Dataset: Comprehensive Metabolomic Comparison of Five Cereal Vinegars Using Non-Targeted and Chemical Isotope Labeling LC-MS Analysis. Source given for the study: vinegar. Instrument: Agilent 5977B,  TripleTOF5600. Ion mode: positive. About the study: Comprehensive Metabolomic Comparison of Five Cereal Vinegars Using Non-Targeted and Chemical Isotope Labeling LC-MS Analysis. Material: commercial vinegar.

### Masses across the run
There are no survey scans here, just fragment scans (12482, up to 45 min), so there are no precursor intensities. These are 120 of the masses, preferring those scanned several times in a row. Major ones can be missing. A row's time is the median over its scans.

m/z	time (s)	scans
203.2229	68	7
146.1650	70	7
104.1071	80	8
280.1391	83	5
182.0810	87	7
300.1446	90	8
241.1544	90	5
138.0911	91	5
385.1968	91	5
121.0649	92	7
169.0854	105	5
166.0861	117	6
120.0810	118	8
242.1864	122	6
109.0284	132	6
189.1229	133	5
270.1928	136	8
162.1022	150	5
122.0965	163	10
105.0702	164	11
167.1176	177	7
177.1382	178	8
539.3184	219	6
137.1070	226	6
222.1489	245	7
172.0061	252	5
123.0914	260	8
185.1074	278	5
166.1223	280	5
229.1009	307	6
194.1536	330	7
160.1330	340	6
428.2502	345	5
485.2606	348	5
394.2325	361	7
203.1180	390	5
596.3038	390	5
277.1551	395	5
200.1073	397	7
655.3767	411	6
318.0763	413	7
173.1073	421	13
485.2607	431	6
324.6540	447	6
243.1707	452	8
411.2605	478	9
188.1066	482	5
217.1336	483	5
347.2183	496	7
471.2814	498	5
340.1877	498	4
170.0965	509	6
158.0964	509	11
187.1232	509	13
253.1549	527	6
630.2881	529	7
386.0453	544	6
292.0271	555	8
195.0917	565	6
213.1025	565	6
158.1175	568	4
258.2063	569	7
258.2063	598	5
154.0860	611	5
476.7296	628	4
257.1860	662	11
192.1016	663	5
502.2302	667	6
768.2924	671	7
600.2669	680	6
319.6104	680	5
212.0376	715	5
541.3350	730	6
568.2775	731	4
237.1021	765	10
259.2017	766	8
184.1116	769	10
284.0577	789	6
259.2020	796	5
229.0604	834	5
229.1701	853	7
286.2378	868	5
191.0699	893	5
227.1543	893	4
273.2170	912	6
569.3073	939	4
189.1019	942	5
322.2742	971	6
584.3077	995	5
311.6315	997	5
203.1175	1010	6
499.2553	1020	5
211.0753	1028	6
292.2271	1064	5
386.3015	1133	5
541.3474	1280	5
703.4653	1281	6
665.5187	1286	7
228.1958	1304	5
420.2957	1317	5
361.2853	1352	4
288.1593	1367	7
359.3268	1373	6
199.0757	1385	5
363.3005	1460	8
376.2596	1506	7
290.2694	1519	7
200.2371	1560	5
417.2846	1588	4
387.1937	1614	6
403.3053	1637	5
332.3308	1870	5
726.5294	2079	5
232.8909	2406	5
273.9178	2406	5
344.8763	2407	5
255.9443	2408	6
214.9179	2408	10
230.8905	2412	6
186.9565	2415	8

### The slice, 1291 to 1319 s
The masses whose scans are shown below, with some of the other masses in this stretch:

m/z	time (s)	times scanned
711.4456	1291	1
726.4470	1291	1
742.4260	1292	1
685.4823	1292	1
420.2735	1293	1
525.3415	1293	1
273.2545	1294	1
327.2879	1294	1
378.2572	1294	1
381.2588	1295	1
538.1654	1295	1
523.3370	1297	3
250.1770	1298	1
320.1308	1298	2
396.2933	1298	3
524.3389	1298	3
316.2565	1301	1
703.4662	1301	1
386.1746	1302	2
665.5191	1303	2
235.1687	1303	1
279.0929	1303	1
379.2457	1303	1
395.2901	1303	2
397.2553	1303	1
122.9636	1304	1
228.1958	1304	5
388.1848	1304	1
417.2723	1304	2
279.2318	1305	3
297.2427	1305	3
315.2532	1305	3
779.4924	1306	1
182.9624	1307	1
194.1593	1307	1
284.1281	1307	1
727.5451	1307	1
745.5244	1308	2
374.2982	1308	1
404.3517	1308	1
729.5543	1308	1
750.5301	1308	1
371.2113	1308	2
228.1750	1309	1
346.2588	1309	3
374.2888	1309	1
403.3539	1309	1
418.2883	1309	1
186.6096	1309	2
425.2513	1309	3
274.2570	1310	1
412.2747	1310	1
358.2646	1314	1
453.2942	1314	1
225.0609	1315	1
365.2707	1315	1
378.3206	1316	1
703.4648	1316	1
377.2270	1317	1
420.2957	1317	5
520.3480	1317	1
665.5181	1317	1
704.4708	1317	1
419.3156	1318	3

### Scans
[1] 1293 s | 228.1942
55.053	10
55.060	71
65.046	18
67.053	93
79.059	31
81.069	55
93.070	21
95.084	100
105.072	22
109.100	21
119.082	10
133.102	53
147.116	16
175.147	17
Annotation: The ion is C13H26NO2+. A better scan would help confirm this.

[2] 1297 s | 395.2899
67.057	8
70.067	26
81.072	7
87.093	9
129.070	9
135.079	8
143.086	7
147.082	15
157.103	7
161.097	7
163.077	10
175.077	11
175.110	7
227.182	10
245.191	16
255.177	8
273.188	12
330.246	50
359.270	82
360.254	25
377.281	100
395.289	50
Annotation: The ion is C22H39N2O4+. Confidence 0.99.
Fragment ions: 129.070 C10H9+; 143.086 C11H11+; 157.103 C12H13+; 161.097 C11H13O+; 163.077 C10H11O2+; 175.077 C11H11O2+; 245.191 C17H25O+ (loss of C5H14N2O3); 330.246 C21H32NO2+; 359.270 C22H35N2O2+ (loss of 2 H2O); 360.254 C22H34NO3+ (loss of H2O + NH3); 377.281 C22H37N2O3+ (loss of H2O); 395.289 precursor

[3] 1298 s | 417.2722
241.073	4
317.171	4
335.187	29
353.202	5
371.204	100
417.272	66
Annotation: The ion is C22H38N2NaO4+. This ion alone may not settle the call.

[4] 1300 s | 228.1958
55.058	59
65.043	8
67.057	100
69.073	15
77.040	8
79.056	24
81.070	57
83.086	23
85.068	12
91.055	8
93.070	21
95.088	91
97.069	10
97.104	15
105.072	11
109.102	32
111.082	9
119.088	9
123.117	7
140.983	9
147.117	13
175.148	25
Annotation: The ion is C13H26NO2+. A better scan would help confirm this. Some main peaks are unassigned, so the spectrum may be mixed.

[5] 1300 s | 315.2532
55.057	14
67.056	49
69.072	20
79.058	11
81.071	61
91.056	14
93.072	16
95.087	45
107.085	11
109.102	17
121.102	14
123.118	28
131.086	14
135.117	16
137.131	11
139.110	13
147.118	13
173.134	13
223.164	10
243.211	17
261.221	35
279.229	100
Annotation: The ion is C18H35O4+. Confidence 1.00.
Fragment ions: 81.071 C6H9+; 95.087 C7H11+; 107.085 C8H11+; 109.102 C8H13+; 121.102 C9H13+; 123.118 C9H15+ (loss of C9H20O4); 131.086 C10H11+; 135.117 C10H15+; 147.118 C11H15+; 173.134 C13H17+; 243.211 C18H27+; 261.221 C18H29O+ (loss of 3 H2O)

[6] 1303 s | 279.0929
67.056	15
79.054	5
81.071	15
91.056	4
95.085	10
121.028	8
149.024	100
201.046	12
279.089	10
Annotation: Best ion formula, uncertain: C18H16OP+. Some main peaks are unassigned, so the spectrum may be mixed.

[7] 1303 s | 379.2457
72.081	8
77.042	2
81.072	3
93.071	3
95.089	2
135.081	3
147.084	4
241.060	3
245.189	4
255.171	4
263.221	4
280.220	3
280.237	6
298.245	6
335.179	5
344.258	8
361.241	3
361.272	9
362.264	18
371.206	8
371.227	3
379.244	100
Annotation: By mass alone: 135.081 C9H11O+, 72.081 C4H10N+.

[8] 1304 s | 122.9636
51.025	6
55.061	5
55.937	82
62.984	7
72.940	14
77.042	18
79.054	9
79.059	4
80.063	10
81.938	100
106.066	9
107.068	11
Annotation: Reads as inorganic or metal-containing ion. Confidence 0.80.

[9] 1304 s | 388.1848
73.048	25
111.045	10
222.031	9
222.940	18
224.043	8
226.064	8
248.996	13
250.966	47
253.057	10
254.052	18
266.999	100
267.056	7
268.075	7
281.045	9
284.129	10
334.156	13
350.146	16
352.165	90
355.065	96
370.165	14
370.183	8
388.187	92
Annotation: Neutral losses: 2 H2O to 352.165, 3 H2O to 334.156. By mass alone: 111.045 C6H7O2+.

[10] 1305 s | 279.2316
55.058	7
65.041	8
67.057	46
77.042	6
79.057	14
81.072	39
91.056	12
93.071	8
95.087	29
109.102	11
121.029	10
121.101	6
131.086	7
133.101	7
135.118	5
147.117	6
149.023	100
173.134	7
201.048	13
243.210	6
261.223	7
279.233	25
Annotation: The ion is C18H31O2+. A better scan would help confirm this. Some main peaks are unassigned, so the spectrum may be mixed.

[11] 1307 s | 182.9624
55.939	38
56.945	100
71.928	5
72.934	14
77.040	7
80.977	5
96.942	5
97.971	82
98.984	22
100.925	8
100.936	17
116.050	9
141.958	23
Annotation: Reads as inorganic or metal-containing ion. Confidence 0.80.

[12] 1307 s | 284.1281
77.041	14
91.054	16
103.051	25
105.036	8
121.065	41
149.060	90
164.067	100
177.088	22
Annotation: By mass alone: 91.054 C7H7+. Formula candidates: C9H22N3O5S+, score 0.22.

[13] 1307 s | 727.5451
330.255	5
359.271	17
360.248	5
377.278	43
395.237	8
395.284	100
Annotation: Formula candidates: C40H75N2O9+, score 0.08.

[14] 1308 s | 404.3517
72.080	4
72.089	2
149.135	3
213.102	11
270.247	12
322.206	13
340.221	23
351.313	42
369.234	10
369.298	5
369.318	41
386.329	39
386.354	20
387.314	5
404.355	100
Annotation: Best ion formula, uncertain: C26H46NO2+.

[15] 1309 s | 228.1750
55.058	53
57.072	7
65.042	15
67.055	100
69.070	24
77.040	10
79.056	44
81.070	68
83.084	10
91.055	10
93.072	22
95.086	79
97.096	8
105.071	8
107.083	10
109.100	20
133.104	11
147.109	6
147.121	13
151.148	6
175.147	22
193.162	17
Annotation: Formula candidates: C16H22N+, score 0.78. Assuming C16H22N+: assigned product ions: 151.148 C11H19+, 105.071 C8H9+, 95.086 C7H11+, 91.055 C7H7+, 81.070 C6H9+, 77.040 C6H5+, 69.070 C5H9+, 67.055 C5H7+.

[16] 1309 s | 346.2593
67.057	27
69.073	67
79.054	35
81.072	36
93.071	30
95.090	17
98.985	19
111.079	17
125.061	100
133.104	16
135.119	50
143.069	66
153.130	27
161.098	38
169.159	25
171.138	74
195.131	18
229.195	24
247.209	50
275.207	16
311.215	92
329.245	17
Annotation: Best ion formula, uncertain: C18H36NO5+. A better scan would help confirm this. Some main peaks are unassigned, so the spectrum may be mixed.

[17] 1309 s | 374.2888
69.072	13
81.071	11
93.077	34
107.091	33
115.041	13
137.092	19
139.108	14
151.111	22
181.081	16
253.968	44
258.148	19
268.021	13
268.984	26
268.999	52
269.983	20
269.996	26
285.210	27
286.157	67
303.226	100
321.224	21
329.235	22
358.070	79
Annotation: Best ion formula, uncertain: C20H40NO5+. This ion alone may not settle the call. Some main peaks are unassigned, so the spectrum may be mixed.

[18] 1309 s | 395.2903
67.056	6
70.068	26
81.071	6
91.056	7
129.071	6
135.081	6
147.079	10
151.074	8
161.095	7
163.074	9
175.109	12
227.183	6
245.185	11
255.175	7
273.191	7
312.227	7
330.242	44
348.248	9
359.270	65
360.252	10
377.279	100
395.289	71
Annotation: Best ion formula, uncertain: C22H39N2O4+. This ion alone may not settle the call. Confidence 0.80.
Fragment ions: 81.071 C6H9+; 129.071 C10H9+; 135.081 C9H11O+; 175.109 C7H15N2O3+; 245.185 C12H25N2O3+ (loss of C10H14O); 330.242 C21H32NO2+; 359.270 C22H35N2O2+ (loss of 2 H2O); 377.279 C22H37N2O3+ (loss of H2O); 395.289 precursor

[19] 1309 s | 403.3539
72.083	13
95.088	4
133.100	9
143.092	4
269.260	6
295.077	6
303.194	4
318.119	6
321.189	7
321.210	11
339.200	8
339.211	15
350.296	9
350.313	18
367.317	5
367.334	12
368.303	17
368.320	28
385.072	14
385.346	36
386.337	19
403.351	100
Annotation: Neutral losses: H2O to 385.346, H2O + NH3 to 368.320, 2 H2O to 367.334.

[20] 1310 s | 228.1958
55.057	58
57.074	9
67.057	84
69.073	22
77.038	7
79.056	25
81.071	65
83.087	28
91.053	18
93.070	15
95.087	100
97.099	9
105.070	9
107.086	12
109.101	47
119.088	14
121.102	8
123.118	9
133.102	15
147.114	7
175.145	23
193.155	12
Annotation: The ion is C13H26NO2+. This ion alone may not settle the call. Some main peaks are unassigned, so the spectrum may be mixed.

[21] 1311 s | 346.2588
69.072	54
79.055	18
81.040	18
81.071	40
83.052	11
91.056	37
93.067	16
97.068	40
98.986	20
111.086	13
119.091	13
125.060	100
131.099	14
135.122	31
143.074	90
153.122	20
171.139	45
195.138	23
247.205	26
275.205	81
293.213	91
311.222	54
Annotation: Best ion formula, uncertain: C18H36NO5+. Confidence 0.85.
Fragment ions: 79.055 C6H7+; 81.071 C6H9+; 125.060 C7H9O2+; 171.139 C10H19O2+ (loss of C8H17NO3); 247.205 C17H27O+; 293.213 C18H29O3+ (loss of 2 H2O + NH3); 311.222 C18H31O4+ (loss of H2O + NH3)

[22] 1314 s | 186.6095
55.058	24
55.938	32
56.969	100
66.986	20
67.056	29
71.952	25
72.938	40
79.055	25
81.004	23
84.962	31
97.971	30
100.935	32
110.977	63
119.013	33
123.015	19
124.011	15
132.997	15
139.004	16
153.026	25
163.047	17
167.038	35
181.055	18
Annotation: No confident match or formula.

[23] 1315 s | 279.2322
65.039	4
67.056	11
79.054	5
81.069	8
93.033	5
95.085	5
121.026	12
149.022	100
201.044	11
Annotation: Best ion formula, uncertain: C18H31O2+. This ion alone may not settle the call. Some main peaks are unassigned, so the spectrum may be mixed.

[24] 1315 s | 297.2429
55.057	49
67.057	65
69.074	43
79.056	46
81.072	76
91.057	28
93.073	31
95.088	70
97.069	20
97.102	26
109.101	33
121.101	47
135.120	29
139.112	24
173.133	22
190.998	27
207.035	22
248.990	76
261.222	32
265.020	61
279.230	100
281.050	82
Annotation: Best ion formula, uncertain: C18H33O3+. Some main peaks are unassigned, so the spectrum may be mixed.

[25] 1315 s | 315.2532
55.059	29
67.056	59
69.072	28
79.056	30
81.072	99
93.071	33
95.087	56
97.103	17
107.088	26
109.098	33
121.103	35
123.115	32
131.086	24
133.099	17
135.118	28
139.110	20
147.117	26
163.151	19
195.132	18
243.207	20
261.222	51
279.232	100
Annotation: The ion is C18H35O4+. A better scan would help confirm this. Some main peaks are unassigned, so the spectrum may be mixed.

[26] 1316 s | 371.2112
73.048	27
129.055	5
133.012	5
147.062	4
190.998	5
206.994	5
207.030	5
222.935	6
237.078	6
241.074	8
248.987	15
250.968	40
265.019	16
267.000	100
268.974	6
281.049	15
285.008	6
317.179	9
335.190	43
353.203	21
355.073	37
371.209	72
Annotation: Neutral losses: H2O to 353.203, 2 H2O to 335.190.

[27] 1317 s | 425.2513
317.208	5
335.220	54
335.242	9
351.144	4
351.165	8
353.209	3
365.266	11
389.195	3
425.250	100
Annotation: Formula candidates: C21H38NaO7+, score 0.19.

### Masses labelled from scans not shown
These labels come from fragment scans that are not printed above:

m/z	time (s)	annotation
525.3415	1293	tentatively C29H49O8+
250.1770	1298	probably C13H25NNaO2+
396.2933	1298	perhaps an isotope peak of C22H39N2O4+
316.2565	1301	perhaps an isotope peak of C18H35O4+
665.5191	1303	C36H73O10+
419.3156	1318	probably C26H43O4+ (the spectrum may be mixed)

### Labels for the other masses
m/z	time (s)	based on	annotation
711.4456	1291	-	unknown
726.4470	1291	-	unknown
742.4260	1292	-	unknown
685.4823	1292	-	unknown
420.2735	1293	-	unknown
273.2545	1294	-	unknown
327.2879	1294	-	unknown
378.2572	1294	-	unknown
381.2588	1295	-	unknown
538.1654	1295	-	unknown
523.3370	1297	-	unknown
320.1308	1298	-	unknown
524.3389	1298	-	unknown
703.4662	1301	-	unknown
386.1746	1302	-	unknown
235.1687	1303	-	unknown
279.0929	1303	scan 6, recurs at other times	tentatively C18H16OP+ (the spectrum may be mixed) (perhaps background, or a peak's tail)
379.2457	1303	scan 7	unknown
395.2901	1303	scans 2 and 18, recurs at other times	C22H39N2O4+ (perhaps background, or a peak's tail)
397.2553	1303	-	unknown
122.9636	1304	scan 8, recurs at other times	probably an inorganic or metal-containing ion (perhaps background, or a peak's tail)
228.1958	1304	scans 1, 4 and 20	probably C13H26NO2+
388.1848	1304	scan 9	unknown
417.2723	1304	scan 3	probably C22H38N2NaO4+
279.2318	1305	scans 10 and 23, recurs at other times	probably C18H31O2+ (the spectrum may be mixed) (perhaps background, or a peak's tail)
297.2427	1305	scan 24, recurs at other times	tentatively C18H33O3+ (the spectrum may be mixed) (perhaps background, or a peak's tail)
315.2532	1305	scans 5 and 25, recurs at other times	C18H35O4+ (perhaps background, or a peak's tail)
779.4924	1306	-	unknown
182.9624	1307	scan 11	probably an inorganic or metal-containing ion
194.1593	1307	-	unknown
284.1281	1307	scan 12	unknown
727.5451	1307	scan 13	unknown
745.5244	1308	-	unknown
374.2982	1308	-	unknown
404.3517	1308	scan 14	tentatively C26H46NO2+
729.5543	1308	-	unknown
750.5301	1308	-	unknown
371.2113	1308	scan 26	unknown
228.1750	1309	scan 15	unknown
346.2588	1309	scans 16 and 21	tentatively C18H36NO5+ (the spectrum may be mixed)
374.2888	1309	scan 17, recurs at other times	tentatively C20H40NO5+ (the spectrum may be mixed) (perhaps background, or a peak's tail)
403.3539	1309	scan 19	unknown
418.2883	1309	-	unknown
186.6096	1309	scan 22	unknown
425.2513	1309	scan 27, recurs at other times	unknown (perhaps background, or a peak's tail)
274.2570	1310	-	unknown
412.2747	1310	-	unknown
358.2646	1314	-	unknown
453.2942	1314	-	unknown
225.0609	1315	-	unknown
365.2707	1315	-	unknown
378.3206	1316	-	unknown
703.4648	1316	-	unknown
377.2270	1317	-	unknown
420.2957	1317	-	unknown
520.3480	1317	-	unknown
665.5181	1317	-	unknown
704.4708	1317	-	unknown